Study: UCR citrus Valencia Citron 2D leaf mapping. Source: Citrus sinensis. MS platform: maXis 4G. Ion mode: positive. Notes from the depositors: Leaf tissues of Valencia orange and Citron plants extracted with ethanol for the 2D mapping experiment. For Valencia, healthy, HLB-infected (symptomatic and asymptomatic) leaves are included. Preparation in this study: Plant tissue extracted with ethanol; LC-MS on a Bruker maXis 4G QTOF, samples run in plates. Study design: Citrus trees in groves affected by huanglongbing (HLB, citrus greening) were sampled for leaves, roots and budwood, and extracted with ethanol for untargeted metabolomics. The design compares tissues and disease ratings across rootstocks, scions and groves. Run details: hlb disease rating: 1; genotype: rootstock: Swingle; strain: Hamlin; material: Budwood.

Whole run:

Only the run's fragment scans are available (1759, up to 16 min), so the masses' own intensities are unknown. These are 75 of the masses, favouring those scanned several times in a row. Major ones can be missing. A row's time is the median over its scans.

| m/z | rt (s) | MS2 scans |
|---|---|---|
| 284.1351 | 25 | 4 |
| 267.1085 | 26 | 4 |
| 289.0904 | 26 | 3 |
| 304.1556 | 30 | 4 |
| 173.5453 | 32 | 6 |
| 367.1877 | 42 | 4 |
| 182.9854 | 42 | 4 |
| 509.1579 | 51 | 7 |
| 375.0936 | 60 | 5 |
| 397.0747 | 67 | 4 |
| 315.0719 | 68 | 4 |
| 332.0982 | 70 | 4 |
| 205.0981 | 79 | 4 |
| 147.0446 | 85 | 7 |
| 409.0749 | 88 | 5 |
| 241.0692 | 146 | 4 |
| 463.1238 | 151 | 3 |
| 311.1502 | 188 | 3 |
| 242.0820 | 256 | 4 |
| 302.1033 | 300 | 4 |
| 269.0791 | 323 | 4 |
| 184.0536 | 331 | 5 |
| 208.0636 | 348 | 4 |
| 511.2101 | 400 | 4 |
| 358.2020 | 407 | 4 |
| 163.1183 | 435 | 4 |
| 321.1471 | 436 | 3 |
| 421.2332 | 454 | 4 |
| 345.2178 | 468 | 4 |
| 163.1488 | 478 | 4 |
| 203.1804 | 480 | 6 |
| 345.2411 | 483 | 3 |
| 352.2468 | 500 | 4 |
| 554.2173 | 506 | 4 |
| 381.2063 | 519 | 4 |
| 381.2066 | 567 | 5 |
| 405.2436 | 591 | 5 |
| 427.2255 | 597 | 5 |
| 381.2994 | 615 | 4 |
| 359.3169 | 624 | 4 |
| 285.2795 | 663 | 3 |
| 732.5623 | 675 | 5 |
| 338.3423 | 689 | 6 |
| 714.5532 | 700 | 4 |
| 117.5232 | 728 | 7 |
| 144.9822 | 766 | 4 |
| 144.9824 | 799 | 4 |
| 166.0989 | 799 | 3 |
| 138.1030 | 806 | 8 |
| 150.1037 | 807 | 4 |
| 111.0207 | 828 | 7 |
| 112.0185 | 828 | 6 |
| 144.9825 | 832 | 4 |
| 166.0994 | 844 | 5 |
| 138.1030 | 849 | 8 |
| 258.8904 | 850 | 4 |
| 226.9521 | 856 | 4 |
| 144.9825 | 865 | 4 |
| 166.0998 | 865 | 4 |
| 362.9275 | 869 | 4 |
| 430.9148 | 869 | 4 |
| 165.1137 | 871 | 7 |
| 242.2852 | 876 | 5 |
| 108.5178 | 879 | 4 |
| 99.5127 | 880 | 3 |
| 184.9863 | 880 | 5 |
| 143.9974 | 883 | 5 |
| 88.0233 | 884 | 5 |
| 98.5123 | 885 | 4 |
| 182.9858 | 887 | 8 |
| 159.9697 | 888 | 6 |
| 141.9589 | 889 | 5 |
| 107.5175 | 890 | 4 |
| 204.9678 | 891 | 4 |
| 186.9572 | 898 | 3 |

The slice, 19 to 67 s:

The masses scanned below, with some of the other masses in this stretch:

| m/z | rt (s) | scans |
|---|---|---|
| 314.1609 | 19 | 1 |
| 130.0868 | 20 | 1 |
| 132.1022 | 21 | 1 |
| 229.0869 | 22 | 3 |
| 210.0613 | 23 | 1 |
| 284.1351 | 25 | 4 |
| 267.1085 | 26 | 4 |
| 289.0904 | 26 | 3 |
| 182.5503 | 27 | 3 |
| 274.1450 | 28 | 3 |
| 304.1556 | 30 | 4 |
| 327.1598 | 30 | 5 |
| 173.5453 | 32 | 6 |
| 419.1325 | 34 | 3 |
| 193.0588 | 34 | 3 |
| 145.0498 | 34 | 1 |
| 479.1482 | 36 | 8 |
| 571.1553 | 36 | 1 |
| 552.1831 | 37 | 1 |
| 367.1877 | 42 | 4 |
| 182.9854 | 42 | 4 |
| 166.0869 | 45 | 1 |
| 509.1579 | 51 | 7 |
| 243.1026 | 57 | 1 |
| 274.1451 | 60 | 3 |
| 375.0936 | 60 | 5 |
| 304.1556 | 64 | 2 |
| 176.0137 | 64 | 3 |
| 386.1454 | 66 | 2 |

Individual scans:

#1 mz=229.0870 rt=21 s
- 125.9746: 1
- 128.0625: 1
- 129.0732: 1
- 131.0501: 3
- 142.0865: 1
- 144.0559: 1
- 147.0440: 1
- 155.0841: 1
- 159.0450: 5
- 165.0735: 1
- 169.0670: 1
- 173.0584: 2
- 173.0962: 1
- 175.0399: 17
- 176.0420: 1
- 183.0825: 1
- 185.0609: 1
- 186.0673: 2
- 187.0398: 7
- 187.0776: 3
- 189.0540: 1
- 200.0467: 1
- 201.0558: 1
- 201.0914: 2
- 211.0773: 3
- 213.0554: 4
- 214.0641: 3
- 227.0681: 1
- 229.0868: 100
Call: Composition C14H13O3+; not identified further. Likely class: Coumarins and derivatives.
Assigned peaks:
m/z 229.0868 precursor
m/z 214.0641 C13H10O3+•
m/z 213.0554 C13H9O3+
m/z 211.0773 C14H11O2+
m/z 201.0914 C13H13O2+
m/z 201.0558 C12H9O3+
m/z 189.0540 C11H9O3+
m/z 187.0398 C11H7O3+
m/z 185.0609 C12H9O2+
m/z 175.0399 C10H7O3+
m/z 173.0962 C12H13O+
m/z 159.0450 C10H7O2+
m/z 147.0440 C9H7O2+
m/z 131.0501 C9H7O+

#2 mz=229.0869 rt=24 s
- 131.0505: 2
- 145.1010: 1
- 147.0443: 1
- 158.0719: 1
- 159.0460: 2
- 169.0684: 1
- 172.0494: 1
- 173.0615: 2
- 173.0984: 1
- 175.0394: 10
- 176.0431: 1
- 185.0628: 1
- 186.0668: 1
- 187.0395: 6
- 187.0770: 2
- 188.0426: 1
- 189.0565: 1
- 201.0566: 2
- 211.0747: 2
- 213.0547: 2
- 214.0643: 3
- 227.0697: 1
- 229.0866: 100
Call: Composition C14H13O3+; not identified further. Likely class: Coumarins and derivatives.
Assigned peaks:
m/z 229.0866 precursor
m/z 214.0643 C13H10O3+•
m/z 213.0547 C13H9O3+
m/z 211.0747 C14H11O2+
m/z 187.0770 C12H11O2+
m/z 187.0395 C11H7O3+
m/z 175.0394 C10H7O3+
m/z 147.0443 C9H7O2+
m/z 145.1010 C11H13+
m/z 131.0505 C9H7O+

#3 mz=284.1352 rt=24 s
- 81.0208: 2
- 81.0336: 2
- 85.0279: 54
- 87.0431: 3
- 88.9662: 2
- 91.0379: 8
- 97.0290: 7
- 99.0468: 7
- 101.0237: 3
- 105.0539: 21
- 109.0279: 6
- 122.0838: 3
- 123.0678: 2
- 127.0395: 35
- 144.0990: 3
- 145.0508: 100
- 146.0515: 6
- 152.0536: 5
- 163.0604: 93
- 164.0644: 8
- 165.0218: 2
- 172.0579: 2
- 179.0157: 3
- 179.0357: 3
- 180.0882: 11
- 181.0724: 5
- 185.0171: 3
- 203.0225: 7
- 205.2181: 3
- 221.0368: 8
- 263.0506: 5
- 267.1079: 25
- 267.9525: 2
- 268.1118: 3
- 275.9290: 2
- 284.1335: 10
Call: C10H22NO8+; most likely C10H18O8 as [M+NH4]+. No structure assigned.
Assigned peaks:
m/z 284.1335 precursor
m/z 267.1079 C10H19O8+
m/z 181.0724 C6H13O6+
m/z 180.0882 C6H14NO5+
m/z 163.0604 C6H11O5+
m/z 145.0508 C6H9O4+
m/z 127.0395 C6H7O3+
m/z 109.0279 C6H5O2+
m/z 105.0539 C4H9O3+
m/z 97.0290 C5H5O2+
m/z 85.0279 C4H5O2+

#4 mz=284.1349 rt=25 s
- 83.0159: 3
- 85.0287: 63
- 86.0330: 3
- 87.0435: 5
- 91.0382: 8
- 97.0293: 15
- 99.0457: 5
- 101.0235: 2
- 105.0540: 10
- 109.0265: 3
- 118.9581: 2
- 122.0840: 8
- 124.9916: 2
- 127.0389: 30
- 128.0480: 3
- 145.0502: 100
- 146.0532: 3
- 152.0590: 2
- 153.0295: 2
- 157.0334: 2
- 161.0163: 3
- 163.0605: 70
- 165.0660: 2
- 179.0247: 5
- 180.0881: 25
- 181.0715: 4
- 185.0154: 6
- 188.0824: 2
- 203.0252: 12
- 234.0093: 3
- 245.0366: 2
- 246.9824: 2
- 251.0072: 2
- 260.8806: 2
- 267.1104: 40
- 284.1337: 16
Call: Composition C10H22NO8+; not identified further.
Assigned peaks:
m/z 284.1337 precursor
m/z 180.0881 C6H14NO5+
m/z 163.0605 C6H11O5+
m/z 145.0502 C6H9O4+
m/z 127.0389 C6H7O3+
m/z 105.0540 C4H9O3+
m/z 97.0293 C5H5O2+
m/z 91.0382 C3H7O3+
m/z 87.0435 C4H7O2+
m/z 85.0287 C4H5O2+

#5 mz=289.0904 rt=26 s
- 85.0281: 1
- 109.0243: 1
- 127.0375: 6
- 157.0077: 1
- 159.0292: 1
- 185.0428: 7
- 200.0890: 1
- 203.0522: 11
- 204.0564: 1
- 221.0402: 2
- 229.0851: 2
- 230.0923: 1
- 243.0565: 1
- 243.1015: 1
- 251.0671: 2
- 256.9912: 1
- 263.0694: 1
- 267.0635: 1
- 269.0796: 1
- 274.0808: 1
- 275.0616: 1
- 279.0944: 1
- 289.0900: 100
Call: Elutes with scan 3, and the two masses fit one molecule, C10H18O8, as [M+NH4]+ there and [M+Na]+ here. So this ion is probably C10H18NaO8+.
Structure candidates for C10H18O8 [M+Na]+, most likely first:
CC(C)(OC1OC(CO)C(O)C(O)C1O)C(=O)O: 50%
something else: 50%
Assigned peaks:
m/z 289.0900 precursor
m/z 203.0522 C6H12NaO6+
m/z 185.0428 C6H10NaO5+
m/z 159.0292 C6H7O5+
m/z 127.0375 C4H8NaO3+
m/z 85.0281 C4H5O2+

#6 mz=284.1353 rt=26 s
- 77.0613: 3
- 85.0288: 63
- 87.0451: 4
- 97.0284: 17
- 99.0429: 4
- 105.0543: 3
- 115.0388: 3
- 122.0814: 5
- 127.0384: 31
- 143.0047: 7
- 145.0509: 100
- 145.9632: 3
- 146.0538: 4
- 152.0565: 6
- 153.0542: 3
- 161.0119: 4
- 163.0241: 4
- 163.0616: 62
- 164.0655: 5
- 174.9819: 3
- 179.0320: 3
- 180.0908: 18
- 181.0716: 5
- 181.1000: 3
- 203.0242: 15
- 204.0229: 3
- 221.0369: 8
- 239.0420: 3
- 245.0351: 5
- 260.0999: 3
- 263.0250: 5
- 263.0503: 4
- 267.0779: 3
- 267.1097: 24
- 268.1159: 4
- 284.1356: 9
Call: C10H22NO8+; most likely C10H18O8 as [M+NH4]+. No structure assigned.
Assigned peaks:
m/z 284.1356 precursor
m/z 267.1097 C10H19O8+
m/z 181.0716 C6H13O6+
m/z 163.0616 C6H11O5+
m/z 152.0565 C4H10NO5+
m/z 145.0509 C6H9O4+
m/z 127.0384 C6H7O3+
m/z 97.0284 C5H5O2+
m/z 85.0288 C4H5O2+

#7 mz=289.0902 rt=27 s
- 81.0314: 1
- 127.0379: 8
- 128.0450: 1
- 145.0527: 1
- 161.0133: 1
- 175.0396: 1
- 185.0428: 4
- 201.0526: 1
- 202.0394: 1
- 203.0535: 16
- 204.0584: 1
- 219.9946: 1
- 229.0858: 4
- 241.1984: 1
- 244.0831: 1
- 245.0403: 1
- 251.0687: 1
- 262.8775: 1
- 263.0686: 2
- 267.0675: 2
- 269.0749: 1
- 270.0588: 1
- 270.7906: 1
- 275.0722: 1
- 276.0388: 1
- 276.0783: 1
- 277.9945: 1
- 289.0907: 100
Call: Comes out with scan 3, and the two masses fit one molecule, C10H18O8, as [M+NH4]+ there and [M+Na]+ here. So this ion is probably C10H18NaO8+.
Structure candidates for C10H18O8 [M+Na]+, most likely first:
CC(C)(OC1OC(CO)C(O)C(O)C1O)C(=O)O: 50%
something else: 50%
Assigned peaks:
m/z 289.0907 precursor
m/z 203.0535 C6H12NaO6+
m/z 185.0428 C6H10NaO5+
m/z 127.0379 C4H8NaO3+
m/z 81.0314 C3H6NaO+

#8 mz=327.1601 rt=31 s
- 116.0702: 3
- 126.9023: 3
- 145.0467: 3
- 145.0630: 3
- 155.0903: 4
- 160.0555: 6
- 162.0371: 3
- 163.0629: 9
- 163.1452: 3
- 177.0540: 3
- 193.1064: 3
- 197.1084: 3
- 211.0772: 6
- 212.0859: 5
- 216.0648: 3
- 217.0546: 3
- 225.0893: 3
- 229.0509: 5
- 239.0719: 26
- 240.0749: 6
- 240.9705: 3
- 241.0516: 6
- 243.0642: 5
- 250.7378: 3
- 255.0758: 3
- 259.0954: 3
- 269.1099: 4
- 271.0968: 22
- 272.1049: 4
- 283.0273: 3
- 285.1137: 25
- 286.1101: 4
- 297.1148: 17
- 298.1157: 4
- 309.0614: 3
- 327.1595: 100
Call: C20H23O4+; most likely C20H22O4 as [M+H]+. No structure assigned.
Structure candidates for C20H22O4 [M+H]+, most likely first:
Dentatin, C=CC(C)(C)c1c2c(c(OC)c3ccc(=O)oc13)C=CC(C)(C)O2: 32%
CC=CCc1c(C=Cc2ccc(O)c(OC)c2)cc(O)cc1OC: 12%
C=CCc1cc(OC)c(O)c(-c2cc(CC=C)c(O)c(OC)c2)c1: 9%
COc1cc(C=Cc2cc(O)c(CC=C(C)C)c(O)c2)ccc1O: 7%
something else: 40%
Assigned peaks:
m/z 327.1595 precursor
m/z 297.1148 C18H17O4+
m/z 285.1137 C17H17O4+
m/z 272.1049 C16H16O4+•
m/z 271.0968 C16H15O4+
m/z 241.0516 C14H9O4+
m/z 239.0719 C15H11O3+
m/z 229.0509 C13H9O4+
m/z 211.0772 C14H11O2+
m/z 177.0540 C10H9O3+

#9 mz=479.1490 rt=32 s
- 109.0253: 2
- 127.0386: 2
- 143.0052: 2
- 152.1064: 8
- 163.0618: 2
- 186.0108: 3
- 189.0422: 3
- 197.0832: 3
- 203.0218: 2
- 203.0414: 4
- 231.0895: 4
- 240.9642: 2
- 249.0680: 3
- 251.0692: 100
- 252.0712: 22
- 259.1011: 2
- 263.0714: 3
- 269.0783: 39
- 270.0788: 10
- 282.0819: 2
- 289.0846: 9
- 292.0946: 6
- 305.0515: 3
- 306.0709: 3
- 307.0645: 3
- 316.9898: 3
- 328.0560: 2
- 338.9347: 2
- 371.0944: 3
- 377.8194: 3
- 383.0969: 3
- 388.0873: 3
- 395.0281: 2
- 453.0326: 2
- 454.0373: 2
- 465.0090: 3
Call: Composition C28H24NaO6+; not identified further.
Assigned peaks:
m/z 289.0846 C17H14NaO3+
m/z 269.0783 C14H14NaO4+
m/z 251.0692 C14H12NaO3+

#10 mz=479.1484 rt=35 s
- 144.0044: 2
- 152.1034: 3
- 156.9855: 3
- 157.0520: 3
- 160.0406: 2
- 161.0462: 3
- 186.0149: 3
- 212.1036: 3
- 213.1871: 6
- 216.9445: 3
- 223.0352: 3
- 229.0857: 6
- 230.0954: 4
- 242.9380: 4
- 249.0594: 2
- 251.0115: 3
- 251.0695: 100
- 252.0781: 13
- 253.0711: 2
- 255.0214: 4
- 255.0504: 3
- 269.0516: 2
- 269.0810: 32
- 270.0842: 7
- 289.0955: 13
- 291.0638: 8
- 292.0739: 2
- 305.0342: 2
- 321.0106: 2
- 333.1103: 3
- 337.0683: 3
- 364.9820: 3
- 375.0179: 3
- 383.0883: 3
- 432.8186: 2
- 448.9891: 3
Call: Composition C28H24NaO6+; not identified further.
Assigned peaks:
m/z 291.0638 C16H12NaO4+
m/z 252.0781 C16H12O3+•

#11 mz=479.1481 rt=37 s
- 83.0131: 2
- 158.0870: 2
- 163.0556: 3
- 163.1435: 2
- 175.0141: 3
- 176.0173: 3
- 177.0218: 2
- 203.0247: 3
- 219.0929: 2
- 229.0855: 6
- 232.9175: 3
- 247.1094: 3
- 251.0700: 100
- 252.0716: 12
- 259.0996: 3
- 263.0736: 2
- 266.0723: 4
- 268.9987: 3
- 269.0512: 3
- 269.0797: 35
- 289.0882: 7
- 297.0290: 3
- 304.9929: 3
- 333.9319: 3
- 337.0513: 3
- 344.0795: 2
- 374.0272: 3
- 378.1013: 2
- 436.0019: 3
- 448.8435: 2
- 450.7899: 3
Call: Composition C28H24NaO6+; not identified further.
Assigned peaks:
m/z 289.0882 C19H13O3+
m/z 269.0797 C14H14NaO4+

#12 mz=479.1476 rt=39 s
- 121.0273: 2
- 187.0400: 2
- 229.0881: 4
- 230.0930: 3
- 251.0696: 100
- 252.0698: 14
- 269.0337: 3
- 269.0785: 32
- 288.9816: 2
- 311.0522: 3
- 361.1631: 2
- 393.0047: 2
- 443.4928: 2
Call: Composition C28H24NaO6+; not identified further. Likely class: Coumarins and derivatives.
Assigned peaks:
m/z 269.0785 C14H14NaO4+

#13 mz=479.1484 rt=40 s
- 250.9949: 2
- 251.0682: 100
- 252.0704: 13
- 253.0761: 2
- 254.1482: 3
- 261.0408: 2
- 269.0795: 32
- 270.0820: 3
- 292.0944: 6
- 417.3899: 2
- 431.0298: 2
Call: Composition C28H24NaO6+; not identified further. Likely class: Coumarins and derivatives.
Assigned peaks:
m/z 269.0795 C14H14NaO4+
m/z 251.0682 C14H12NaO3+

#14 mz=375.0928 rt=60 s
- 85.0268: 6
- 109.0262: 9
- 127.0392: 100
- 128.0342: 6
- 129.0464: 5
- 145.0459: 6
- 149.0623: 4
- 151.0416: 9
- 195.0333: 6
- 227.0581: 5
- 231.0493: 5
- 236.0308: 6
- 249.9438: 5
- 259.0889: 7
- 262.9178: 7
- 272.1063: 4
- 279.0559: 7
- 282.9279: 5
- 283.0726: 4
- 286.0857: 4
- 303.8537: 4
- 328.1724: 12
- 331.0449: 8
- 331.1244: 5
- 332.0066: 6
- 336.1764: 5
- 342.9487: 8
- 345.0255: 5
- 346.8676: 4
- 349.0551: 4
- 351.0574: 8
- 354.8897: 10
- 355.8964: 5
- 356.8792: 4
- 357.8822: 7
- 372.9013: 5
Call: Composition C15H19O11+; not identified further.
Assigned peaks:
m/z 231.0493 C9H11O7+
m/z 127.0392 C6H7O3+

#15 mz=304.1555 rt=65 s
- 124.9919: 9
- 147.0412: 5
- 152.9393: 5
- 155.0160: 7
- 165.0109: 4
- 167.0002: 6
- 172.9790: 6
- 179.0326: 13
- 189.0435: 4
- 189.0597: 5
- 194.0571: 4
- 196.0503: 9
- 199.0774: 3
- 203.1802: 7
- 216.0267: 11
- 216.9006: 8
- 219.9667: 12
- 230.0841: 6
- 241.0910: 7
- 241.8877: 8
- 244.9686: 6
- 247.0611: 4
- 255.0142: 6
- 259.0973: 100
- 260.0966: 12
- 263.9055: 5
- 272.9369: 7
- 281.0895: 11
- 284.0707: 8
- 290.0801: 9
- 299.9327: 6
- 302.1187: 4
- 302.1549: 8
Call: Composition C17H22NO4+; not identified further.
Assigned peaks:
m/z 259.0973 C15H15O4+

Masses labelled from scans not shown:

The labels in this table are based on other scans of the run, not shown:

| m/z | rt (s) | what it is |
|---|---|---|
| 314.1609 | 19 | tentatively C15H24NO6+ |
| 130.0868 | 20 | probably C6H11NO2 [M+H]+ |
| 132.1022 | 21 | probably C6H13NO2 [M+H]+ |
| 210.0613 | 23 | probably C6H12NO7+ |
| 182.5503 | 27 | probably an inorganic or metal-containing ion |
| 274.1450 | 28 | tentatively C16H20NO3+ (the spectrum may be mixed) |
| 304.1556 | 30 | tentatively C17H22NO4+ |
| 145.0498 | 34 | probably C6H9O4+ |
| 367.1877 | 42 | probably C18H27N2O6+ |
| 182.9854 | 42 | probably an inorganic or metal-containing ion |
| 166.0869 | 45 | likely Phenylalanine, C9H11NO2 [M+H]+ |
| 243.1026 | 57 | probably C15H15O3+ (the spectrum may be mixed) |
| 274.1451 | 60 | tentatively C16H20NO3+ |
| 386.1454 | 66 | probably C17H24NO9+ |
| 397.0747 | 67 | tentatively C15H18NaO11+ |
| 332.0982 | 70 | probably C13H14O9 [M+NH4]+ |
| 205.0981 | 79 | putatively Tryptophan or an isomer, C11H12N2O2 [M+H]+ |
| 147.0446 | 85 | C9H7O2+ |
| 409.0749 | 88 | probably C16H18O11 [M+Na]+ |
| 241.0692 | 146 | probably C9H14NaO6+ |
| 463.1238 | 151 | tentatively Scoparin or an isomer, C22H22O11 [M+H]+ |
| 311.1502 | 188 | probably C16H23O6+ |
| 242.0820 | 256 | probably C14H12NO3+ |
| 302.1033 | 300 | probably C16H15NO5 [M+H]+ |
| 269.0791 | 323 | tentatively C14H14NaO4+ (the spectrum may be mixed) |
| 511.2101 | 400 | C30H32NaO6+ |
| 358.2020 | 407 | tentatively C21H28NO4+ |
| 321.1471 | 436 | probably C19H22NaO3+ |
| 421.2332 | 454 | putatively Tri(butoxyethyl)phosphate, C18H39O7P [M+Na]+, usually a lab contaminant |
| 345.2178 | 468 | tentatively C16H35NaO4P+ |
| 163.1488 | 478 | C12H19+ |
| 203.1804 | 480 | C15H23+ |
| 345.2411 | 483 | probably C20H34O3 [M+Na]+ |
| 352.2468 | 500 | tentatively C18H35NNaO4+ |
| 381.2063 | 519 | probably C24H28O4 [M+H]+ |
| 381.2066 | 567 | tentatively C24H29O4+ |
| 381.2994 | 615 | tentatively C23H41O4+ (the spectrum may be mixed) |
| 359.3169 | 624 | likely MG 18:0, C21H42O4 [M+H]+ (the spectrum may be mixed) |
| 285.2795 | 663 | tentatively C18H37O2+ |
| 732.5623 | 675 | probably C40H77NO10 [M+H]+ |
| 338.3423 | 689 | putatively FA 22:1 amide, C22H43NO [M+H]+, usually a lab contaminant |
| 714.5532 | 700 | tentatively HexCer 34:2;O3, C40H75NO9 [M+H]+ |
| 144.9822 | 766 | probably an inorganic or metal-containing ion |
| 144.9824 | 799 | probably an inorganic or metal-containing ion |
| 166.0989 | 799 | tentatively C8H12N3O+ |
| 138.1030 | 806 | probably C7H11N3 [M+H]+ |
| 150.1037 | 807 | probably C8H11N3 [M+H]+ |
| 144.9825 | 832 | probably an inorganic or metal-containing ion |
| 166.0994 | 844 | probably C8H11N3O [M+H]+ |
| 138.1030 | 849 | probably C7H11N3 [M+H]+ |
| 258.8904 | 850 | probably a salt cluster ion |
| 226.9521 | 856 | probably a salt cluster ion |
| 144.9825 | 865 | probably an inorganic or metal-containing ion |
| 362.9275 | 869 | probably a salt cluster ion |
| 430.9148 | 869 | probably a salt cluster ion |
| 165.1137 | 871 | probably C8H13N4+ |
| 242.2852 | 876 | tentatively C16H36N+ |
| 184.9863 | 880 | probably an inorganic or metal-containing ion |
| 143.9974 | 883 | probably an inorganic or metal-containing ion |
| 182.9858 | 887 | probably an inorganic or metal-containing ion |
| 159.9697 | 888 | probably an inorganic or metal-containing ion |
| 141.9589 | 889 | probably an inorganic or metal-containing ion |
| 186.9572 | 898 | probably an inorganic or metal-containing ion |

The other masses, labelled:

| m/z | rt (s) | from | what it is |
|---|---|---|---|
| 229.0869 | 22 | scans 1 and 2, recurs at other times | C14H13O3+ (perhaps background, or a peak's tail) |
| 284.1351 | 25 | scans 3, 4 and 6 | probably C10H18O8 [M+NH4]+ |
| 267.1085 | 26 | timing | probably [M+H]+ of the molecule that gives 284.1351 (C10H18O8) |
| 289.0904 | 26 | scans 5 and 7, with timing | probably [M+Na]+ of the molecule that gives 284.1351 (C10H18O8) |
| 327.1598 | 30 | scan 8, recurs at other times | probably C20H22O4 [M+H]+ (perhaps background, or a peak's tail) |
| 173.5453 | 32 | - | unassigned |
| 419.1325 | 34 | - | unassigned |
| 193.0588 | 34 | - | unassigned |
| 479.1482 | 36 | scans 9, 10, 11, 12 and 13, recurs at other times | C28H24NaO6+ (perhaps background, or a peak's tail) |
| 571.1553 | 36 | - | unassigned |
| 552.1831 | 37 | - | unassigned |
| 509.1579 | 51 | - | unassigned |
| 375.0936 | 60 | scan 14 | C15H19O11+ |
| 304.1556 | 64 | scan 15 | C17H22NO4+ |
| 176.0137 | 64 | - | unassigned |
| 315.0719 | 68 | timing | probably [M+H]+ of the molecule that gives 332.0982 (C13H14O9) |
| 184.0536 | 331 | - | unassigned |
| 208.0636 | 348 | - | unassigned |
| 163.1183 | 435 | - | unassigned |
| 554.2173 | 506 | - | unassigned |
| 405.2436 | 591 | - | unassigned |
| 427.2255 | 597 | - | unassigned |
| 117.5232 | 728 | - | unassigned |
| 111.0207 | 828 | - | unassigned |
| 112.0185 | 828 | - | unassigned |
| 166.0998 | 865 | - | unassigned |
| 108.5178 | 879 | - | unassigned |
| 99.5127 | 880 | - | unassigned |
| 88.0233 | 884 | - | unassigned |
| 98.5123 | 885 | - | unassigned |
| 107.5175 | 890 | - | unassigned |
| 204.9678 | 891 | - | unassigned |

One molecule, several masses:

- At 25 s, 3 masses probably come from one molecule, C10H18O8: 284.1351 [M+NH4]+, 267.1085 [M+H]+ and 289.0904 [M+Na]+.
- At 70 s, 2 masses probably come from one molecule, C13H14O9: 332.0982 [M+NH4]+ and 315.0719 [M+H]+.